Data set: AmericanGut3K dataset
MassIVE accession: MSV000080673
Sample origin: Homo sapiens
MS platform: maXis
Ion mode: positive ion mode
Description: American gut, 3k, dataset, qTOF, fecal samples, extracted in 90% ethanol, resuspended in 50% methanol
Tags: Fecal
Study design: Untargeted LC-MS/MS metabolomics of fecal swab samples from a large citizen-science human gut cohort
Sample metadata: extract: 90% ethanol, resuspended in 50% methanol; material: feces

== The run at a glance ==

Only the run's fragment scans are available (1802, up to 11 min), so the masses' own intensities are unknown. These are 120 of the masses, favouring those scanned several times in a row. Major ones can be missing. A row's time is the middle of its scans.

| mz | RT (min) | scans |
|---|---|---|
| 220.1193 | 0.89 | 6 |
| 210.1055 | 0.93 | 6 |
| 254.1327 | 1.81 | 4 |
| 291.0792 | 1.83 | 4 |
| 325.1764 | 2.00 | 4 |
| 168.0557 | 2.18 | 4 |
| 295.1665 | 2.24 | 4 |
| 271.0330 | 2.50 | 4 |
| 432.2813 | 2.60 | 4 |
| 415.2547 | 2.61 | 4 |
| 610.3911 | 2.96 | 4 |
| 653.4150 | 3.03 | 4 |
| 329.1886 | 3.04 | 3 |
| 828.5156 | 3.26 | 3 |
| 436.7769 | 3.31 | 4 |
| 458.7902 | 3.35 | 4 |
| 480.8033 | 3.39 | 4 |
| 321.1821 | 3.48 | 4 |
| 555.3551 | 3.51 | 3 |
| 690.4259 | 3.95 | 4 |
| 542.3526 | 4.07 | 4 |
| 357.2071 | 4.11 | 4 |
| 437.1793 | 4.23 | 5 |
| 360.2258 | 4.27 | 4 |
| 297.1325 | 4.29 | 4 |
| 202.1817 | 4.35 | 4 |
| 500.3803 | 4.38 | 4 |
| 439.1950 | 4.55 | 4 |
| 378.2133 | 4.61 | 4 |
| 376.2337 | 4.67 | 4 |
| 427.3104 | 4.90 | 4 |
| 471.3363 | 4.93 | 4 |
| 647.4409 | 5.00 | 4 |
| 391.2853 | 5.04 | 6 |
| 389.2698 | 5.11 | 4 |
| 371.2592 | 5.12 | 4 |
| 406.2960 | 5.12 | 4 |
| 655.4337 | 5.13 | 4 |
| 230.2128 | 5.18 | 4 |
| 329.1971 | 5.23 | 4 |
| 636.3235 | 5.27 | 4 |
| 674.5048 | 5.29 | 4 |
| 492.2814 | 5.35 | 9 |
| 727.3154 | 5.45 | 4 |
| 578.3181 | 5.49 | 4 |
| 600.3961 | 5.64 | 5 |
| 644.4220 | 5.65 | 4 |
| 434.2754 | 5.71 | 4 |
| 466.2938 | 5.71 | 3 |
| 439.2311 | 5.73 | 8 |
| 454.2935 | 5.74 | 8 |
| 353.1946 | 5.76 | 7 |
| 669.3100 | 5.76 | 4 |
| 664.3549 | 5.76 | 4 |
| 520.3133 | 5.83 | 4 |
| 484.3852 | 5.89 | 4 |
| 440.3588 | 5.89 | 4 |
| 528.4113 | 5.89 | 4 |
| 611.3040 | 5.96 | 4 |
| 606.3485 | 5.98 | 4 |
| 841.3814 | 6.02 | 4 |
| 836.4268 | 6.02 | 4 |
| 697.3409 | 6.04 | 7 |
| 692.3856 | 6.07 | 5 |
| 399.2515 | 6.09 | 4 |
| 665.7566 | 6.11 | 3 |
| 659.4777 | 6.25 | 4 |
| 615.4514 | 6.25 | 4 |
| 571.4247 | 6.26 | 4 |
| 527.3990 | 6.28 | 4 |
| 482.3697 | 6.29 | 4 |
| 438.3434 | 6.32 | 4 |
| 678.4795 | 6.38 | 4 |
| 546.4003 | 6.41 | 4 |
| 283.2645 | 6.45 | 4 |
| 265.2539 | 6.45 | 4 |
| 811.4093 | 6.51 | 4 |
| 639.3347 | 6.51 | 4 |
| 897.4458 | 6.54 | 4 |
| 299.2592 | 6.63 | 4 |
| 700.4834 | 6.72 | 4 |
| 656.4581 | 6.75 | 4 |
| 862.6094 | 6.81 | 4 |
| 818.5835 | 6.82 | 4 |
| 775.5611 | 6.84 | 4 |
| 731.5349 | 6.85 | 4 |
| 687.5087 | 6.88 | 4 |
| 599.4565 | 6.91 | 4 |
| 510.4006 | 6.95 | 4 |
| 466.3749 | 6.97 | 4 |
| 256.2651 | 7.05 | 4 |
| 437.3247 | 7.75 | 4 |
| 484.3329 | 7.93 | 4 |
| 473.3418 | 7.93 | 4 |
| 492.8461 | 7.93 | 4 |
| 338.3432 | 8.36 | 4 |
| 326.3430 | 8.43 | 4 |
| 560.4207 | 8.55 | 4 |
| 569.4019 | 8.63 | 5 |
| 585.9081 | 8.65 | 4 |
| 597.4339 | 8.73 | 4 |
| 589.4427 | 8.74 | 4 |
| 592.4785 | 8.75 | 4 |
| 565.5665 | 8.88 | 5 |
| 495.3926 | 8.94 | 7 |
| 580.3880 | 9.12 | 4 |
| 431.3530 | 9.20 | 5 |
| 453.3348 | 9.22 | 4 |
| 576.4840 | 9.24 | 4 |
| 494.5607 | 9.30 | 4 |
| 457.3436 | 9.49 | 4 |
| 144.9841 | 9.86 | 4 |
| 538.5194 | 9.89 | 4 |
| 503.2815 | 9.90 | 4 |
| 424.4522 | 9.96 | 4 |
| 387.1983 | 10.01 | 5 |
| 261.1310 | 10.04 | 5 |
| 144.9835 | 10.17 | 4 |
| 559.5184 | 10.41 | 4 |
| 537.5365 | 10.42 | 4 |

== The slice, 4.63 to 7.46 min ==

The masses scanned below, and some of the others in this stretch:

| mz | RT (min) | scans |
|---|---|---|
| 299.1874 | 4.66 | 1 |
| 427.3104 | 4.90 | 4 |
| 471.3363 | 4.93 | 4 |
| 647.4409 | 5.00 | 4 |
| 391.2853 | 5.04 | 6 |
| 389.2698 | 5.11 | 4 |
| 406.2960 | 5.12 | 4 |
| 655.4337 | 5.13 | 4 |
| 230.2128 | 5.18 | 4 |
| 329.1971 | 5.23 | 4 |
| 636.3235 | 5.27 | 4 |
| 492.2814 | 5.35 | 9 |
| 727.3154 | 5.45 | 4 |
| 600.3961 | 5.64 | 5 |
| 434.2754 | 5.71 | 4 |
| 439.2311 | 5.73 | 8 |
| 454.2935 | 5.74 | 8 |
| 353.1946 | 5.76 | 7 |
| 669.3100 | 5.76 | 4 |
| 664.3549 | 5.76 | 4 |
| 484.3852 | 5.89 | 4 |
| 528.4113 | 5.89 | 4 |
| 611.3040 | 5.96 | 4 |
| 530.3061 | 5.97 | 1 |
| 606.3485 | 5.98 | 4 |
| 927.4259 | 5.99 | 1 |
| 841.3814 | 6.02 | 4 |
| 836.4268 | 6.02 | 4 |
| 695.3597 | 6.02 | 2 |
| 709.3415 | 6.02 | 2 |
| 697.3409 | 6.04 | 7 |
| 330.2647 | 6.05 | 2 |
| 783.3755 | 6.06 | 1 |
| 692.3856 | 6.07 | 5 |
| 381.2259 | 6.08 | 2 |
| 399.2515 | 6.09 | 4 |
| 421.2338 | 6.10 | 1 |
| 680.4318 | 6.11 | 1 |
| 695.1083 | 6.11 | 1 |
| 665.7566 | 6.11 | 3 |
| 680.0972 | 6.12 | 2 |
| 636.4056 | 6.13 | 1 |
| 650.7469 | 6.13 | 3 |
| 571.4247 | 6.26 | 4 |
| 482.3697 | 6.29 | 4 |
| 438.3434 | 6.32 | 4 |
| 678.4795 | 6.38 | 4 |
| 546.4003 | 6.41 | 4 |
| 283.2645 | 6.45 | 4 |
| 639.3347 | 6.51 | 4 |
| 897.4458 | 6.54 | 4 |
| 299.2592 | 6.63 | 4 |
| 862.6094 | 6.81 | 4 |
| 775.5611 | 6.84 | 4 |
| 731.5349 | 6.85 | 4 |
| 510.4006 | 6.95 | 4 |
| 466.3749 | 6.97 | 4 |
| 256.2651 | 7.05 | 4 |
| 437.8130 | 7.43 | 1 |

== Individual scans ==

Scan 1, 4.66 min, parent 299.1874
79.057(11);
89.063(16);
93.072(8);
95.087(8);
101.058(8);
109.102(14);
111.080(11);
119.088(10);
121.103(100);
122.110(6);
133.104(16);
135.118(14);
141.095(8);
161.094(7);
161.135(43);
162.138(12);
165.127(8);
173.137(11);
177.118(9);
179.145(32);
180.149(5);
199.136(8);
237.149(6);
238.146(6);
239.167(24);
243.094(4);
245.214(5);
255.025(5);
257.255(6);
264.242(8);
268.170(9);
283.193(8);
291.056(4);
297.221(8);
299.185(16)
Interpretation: Tentative composition C16H27O5+. This scan alone may not settle the call.

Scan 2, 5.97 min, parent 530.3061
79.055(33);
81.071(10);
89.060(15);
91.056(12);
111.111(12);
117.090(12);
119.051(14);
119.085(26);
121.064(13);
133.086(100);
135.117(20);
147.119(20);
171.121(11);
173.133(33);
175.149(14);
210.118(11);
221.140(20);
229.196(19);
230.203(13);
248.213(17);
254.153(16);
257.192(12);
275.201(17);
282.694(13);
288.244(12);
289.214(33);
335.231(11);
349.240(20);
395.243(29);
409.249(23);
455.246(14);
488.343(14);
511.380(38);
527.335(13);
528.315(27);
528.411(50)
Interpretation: Small ions: 173.133 C13H17+, 135.117 C10H15+, 119.085 C9H11+, 89.060 C4H9O2+, 79.055 C6H7+.

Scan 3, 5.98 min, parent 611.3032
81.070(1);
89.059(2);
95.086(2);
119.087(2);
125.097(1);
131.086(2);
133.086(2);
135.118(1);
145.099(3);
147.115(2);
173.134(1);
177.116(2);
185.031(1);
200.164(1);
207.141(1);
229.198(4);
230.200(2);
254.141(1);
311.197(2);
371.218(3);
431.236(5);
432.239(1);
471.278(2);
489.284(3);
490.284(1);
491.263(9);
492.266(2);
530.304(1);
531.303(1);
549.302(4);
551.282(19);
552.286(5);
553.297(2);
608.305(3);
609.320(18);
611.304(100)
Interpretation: Tentative composition C29H48NaO12+. This scan alone may not settle the call. (p = 0.83).
Peak formulas, by exact mass:
  81.070 C6H9+
  89.059 C4H9O2+
  95.086 C7H11+
  131.086 C10H11+
  311.197 C19H28NaO2+
  371.218 C21H32NaO4+
  471.278 C21H43O11+
  549.302 C28H46NaO9+ (loss of CH2O3)
  551.282 C27H44NaO10+ (loss of C2H4O2)
  611.304 C29H48NaO12+ (precursor)

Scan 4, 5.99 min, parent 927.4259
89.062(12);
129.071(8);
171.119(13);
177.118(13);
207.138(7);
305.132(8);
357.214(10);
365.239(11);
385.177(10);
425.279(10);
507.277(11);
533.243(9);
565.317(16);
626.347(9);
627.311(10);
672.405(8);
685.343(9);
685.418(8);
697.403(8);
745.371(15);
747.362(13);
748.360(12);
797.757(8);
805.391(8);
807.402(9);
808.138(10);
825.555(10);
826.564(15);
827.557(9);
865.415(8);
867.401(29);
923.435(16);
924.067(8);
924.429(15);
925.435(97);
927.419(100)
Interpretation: Losses from the precursor: C2H4O2 to 867.401, C6H12O6 to 747.362.

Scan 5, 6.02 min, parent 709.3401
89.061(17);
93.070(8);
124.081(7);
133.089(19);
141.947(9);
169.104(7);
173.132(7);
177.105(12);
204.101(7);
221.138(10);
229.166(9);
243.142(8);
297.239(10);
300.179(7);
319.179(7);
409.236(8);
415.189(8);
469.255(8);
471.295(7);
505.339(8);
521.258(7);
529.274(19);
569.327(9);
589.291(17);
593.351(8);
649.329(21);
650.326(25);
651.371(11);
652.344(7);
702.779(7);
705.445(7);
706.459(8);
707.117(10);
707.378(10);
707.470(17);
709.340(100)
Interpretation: Tentative composition C34H54NaO14+. This scan alone may not settle the call.

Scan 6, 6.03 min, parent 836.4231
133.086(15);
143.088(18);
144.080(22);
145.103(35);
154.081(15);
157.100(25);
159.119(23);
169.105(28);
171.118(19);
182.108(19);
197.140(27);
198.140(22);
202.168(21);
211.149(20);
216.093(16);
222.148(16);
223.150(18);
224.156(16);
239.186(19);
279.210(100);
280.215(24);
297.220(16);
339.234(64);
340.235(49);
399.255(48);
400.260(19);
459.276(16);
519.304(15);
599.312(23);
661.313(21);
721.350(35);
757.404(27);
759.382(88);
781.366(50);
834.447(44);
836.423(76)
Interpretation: Small ions: 157.100 C12H13+, 144.080 C10H10N+.

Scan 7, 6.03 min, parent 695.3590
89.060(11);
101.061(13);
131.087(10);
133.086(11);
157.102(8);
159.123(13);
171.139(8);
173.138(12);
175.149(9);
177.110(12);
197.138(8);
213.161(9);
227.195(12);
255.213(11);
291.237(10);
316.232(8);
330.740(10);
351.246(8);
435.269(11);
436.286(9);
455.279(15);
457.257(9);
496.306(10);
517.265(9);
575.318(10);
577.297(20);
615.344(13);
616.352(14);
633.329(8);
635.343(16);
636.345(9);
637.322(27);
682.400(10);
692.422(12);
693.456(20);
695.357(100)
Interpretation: Tentative composition C36H55O13+. This scan alone may not settle the call.

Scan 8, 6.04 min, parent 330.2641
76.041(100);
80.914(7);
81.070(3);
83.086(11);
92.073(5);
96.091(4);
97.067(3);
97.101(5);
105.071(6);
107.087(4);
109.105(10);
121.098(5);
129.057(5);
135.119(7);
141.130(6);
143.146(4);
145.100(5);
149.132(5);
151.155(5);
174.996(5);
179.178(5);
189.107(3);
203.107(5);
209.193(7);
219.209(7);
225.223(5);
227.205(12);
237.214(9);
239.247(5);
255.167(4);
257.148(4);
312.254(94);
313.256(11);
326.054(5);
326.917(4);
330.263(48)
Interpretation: Composition C18H36NO4+; not identified further. This scan alone may not settle the call.

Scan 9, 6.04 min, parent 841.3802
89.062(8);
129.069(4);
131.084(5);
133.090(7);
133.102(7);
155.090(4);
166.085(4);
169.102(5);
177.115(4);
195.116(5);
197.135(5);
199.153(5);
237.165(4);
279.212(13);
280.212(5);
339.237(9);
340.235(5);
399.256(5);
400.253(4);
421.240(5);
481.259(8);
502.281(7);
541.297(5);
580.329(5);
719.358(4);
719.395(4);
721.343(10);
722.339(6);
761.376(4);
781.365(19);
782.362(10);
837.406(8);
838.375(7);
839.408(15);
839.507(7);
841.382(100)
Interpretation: Tentative composition C41H54N8NaO10+. This scan alone may not settle the call. (p = 0.64).
Peak formulas, by exact mass:
  129.069 C10H9+
  131.084 C10H11+
  155.090 C4H12N4NaO+
  166.085 C9H12NO2+
  169.102 C13H13+
  195.116 C15H15+
  199.153 C7H20N4NaO+
  237.165 C18H21+
  279.212 C10H27N6O3+
  782.362 C40H51N6NaO9+•
  841.382 C41H54N8NaO10+ (precursor)

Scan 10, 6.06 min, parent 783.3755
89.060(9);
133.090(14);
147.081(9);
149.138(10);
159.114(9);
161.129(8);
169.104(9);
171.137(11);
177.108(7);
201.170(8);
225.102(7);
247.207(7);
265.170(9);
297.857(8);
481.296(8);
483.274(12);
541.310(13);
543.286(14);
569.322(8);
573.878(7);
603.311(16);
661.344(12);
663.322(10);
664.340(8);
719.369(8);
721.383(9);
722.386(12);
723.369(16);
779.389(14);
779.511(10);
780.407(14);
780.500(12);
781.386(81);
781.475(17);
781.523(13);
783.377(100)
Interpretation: Losses from the precursor: C6H12O6 to 603.311. Small ions: 89.060 C4H9O2+.

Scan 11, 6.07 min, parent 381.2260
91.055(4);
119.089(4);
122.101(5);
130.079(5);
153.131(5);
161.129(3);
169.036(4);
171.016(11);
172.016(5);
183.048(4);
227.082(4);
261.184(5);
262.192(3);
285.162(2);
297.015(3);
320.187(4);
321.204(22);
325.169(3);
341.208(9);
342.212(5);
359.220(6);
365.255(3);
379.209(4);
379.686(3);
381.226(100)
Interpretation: Tentative composition C19H34NaO6+. This scan alone may not settle the call.

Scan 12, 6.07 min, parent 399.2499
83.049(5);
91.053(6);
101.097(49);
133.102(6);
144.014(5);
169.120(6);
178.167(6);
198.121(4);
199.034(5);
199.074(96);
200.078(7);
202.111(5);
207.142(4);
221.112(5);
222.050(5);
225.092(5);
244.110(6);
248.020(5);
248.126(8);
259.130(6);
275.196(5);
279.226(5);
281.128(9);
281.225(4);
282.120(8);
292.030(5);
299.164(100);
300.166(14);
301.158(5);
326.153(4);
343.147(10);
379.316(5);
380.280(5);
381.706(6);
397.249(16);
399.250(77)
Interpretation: Composition C18H40O7P+; not identified further. This scan alone may not settle the call. (p = 0.95).
Peak formulas, by exact mass:
  83.049 C5H7O+
  101.097 C6H13O+
  199.074 C6H16O5P+
  259.130 C9H24O6P+
  281.225 C14H34O3P+
  301.158 C15H26O4P+
  399.250 C18H40O7P+ (precursor)

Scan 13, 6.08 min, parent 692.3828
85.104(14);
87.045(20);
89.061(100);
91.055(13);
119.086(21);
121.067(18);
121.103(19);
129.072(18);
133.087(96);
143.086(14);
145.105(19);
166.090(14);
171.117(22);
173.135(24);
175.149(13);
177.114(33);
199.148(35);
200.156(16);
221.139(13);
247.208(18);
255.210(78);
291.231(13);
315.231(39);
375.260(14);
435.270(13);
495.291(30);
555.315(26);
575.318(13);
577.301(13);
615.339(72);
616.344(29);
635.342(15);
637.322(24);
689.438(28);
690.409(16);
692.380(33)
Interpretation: Tentative composition C33H58NO14+. (p = 0.65).
Peak formulas, by exact mass:
  91.055 C7H7+
  119.086 C9H11+
  143.086 C11H11+
  171.117 C13H15+
  175.149 C13H19+
  199.148 C15H19+
  200.156 C15H20+•
  221.139 C10H21O5+
  255.210 C19H27+
  291.231 C19H31O2+
  315.231 C21H31O2+
  555.315 C29H47O10+
  575.318 C32H47O9+
  577.301 C31H45O10+
  615.339 C31H51O12+ (loss of C2H7NO2)
  692.380 C33H58NO14+ (precursor)

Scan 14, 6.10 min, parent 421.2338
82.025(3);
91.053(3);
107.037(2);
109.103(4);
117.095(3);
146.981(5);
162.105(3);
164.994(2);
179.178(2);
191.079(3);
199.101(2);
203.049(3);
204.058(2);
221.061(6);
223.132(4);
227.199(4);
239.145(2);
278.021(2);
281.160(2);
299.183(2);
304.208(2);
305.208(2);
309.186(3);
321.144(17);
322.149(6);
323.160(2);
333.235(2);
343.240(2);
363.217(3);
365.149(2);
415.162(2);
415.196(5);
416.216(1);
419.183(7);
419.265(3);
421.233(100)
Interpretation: [M+Na]+ of C18H39O7P; best candidate, uncertain: Tri(butoxyethyl)phosphate, CCCCOCCOP(=O)(OCCOCCCC)OCCOCCCC.

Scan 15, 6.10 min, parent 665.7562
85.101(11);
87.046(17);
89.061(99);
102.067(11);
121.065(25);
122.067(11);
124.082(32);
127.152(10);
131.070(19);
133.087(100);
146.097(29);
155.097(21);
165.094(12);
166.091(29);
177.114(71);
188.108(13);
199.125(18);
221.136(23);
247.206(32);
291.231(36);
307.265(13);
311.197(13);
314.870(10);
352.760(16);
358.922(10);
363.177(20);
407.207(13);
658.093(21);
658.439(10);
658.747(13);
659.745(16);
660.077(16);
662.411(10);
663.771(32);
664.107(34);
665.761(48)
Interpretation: Small ions: 146.097 C10H12N+, 121.065 C8H9O+, 85.101 C6H13+.

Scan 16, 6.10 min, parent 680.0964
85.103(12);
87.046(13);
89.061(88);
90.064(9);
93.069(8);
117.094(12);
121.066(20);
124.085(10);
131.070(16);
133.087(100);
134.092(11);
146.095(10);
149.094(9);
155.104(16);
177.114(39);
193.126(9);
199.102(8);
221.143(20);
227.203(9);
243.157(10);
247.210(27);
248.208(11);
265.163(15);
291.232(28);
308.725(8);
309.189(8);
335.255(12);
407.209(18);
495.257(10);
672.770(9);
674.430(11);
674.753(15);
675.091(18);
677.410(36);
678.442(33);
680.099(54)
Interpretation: Small ions: 146.095 C10H12N+, 131.070 C6H11O3+, 121.066 C8H9O+, 93.069 C7H9+, 89.061 C4H9O2+. Commonly read as 89.061 (polyethylene glycol unit), though other structures fit.

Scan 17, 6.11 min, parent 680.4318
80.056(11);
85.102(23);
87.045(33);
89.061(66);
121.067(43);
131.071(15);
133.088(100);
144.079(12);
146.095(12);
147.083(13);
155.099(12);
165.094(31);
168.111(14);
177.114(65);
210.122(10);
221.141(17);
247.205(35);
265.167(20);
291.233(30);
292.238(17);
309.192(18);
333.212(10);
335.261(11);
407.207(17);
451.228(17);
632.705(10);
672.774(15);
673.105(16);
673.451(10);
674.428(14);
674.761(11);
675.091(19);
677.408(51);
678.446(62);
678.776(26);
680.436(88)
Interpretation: Small ions: 146.095 C10H12N+, 131.071 C6H11O3+, 85.102 C6H13+.

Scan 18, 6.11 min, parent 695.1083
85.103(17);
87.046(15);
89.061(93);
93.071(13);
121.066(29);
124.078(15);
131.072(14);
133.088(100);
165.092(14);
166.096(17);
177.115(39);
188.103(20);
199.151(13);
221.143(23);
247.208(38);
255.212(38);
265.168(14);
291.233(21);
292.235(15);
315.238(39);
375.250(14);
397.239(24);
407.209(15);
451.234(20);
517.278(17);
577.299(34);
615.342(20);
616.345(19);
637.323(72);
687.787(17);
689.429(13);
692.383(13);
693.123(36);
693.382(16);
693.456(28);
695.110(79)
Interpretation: Small ions: 165.092 C10H13O2+, 121.066 C8H9O+.

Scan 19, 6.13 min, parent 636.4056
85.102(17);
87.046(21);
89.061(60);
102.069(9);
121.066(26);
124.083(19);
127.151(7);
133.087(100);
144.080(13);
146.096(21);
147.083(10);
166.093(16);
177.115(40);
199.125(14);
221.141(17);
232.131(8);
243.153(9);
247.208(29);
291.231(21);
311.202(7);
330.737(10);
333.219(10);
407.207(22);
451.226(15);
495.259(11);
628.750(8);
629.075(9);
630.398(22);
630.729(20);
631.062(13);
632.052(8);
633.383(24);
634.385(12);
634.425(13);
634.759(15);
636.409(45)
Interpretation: Small ions: 146.096 C10H12N+, 85.102 C6H13+.

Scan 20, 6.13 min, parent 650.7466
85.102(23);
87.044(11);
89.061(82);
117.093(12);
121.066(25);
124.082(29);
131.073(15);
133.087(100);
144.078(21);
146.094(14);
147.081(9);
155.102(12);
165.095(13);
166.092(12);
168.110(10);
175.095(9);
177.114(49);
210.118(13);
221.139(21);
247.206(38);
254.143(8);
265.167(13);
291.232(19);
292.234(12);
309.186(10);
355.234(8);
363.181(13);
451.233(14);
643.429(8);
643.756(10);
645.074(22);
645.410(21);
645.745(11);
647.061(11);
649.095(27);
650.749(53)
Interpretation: Small ions: 87.044 C4H7O2+, 85.102 C6H13+.

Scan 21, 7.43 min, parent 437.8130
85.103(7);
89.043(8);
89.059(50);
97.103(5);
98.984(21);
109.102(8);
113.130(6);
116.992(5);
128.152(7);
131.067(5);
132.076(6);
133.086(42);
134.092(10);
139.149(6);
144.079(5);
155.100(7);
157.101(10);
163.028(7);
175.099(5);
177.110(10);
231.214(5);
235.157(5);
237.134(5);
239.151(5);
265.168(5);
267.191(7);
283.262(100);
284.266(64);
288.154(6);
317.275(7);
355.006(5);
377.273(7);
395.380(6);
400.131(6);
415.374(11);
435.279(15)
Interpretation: Small ions: 157.101 C12H13+, 139.149 C10H19+, 109.102 C8H13+, 89.059 C4H9O2+. Commonly read as 89.059 (polyethylene glycol unit), though other structures fit.

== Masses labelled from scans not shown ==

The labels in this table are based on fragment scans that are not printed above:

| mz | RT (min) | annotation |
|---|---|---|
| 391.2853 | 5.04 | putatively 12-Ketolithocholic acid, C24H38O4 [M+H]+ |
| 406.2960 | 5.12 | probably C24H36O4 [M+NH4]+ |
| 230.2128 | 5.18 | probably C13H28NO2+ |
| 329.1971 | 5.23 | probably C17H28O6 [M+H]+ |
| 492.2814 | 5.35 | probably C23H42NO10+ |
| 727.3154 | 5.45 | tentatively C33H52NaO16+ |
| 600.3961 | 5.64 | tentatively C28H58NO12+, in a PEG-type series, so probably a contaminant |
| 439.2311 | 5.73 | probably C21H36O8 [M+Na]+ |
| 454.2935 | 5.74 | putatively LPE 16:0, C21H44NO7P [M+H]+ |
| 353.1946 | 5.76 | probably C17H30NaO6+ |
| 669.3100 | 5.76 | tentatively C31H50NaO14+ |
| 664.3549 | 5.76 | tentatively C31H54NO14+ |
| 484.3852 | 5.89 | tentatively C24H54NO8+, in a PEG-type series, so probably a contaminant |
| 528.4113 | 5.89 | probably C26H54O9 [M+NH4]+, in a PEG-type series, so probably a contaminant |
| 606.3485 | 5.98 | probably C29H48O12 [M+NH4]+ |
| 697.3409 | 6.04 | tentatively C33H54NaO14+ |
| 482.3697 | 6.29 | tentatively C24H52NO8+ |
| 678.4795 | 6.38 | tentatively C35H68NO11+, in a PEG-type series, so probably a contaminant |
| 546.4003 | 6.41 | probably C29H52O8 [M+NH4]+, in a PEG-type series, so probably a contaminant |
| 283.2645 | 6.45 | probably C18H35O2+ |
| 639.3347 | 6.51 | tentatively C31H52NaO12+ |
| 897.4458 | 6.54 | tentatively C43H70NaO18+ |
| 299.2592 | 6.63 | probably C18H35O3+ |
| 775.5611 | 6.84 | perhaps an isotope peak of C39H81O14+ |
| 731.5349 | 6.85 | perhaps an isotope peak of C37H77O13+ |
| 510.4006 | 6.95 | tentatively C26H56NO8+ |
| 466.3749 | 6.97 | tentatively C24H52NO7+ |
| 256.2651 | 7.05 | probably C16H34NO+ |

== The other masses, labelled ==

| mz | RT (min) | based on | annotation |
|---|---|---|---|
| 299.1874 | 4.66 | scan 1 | tentatively C16H27O5+ |
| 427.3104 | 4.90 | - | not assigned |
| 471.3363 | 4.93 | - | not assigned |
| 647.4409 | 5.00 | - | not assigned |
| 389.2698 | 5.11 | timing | probably [M+H]+ of the molecule that gives 406.2960 (C24H36O4) |
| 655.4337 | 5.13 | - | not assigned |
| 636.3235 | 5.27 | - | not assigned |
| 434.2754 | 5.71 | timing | probably [M+NH4]+ of the molecule that gives 439.2311 (C21H36O8) |
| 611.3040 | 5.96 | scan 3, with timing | probably [M+Na]+ of the molecule that gives 606.3485 (C29H48O12) |
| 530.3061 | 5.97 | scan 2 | not assigned |
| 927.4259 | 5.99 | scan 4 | not assigned |
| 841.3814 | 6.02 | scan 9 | tentatively C41H54N8NaO10+ |
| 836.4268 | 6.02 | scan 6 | not assigned |
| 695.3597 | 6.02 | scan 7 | tentatively C36H55O13+ |
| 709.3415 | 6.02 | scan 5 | tentatively C34H54NaO14+ |
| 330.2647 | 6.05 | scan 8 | probably C18H36NO4+ |
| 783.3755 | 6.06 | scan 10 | not assigned |
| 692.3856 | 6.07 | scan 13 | tentatively C33H58NO14+ |
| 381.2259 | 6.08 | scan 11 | tentatively C19H34NaO6+ |
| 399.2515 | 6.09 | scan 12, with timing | probably [M+H]+ of the molecule that gives 421.2338 (tentatively Tri(butoxyethyl)phosphate), usually a lab contaminant |
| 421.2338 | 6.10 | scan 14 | tentatively Tri(butoxyethyl)phosphate, C18H39O7P [M+Na]+, usually a lab contaminant |
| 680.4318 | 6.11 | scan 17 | not assigned |
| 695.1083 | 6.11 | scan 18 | not assigned |
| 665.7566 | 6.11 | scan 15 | not assigned |
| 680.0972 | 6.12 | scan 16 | not assigned |
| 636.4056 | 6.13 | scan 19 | not assigned |
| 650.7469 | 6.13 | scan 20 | not assigned |
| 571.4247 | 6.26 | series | probably an ethoxylated polymer, one of a series with steps of C2H4O |
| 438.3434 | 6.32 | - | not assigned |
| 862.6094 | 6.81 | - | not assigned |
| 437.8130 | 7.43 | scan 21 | not assigned |

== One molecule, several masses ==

- At 5.12 min, 2 masses probably come from one molecule, C24H36O4: 406.2960 [M+NH4]+ and 389.2698 [M+H]+.
- At 5.73 min, 2 masses probably come from one molecule, C21H36O8: 439.2311 [M+Na]+ and 434.2754 [M+NH4]+.
- At 5.98 min, 2 masses probably come from one molecule, C29H48O12: 606.3485 [M+NH4]+ and 611.3040 [M+Na]+.
- At 6.10 min, 2 masses probably come from one molecule, tentatively Tri(butoxyethyl)phosphate (C18H39O7P), usually a lab contaminant: 421.2338 [M+Na]+ and 399.2515 [M+H]+.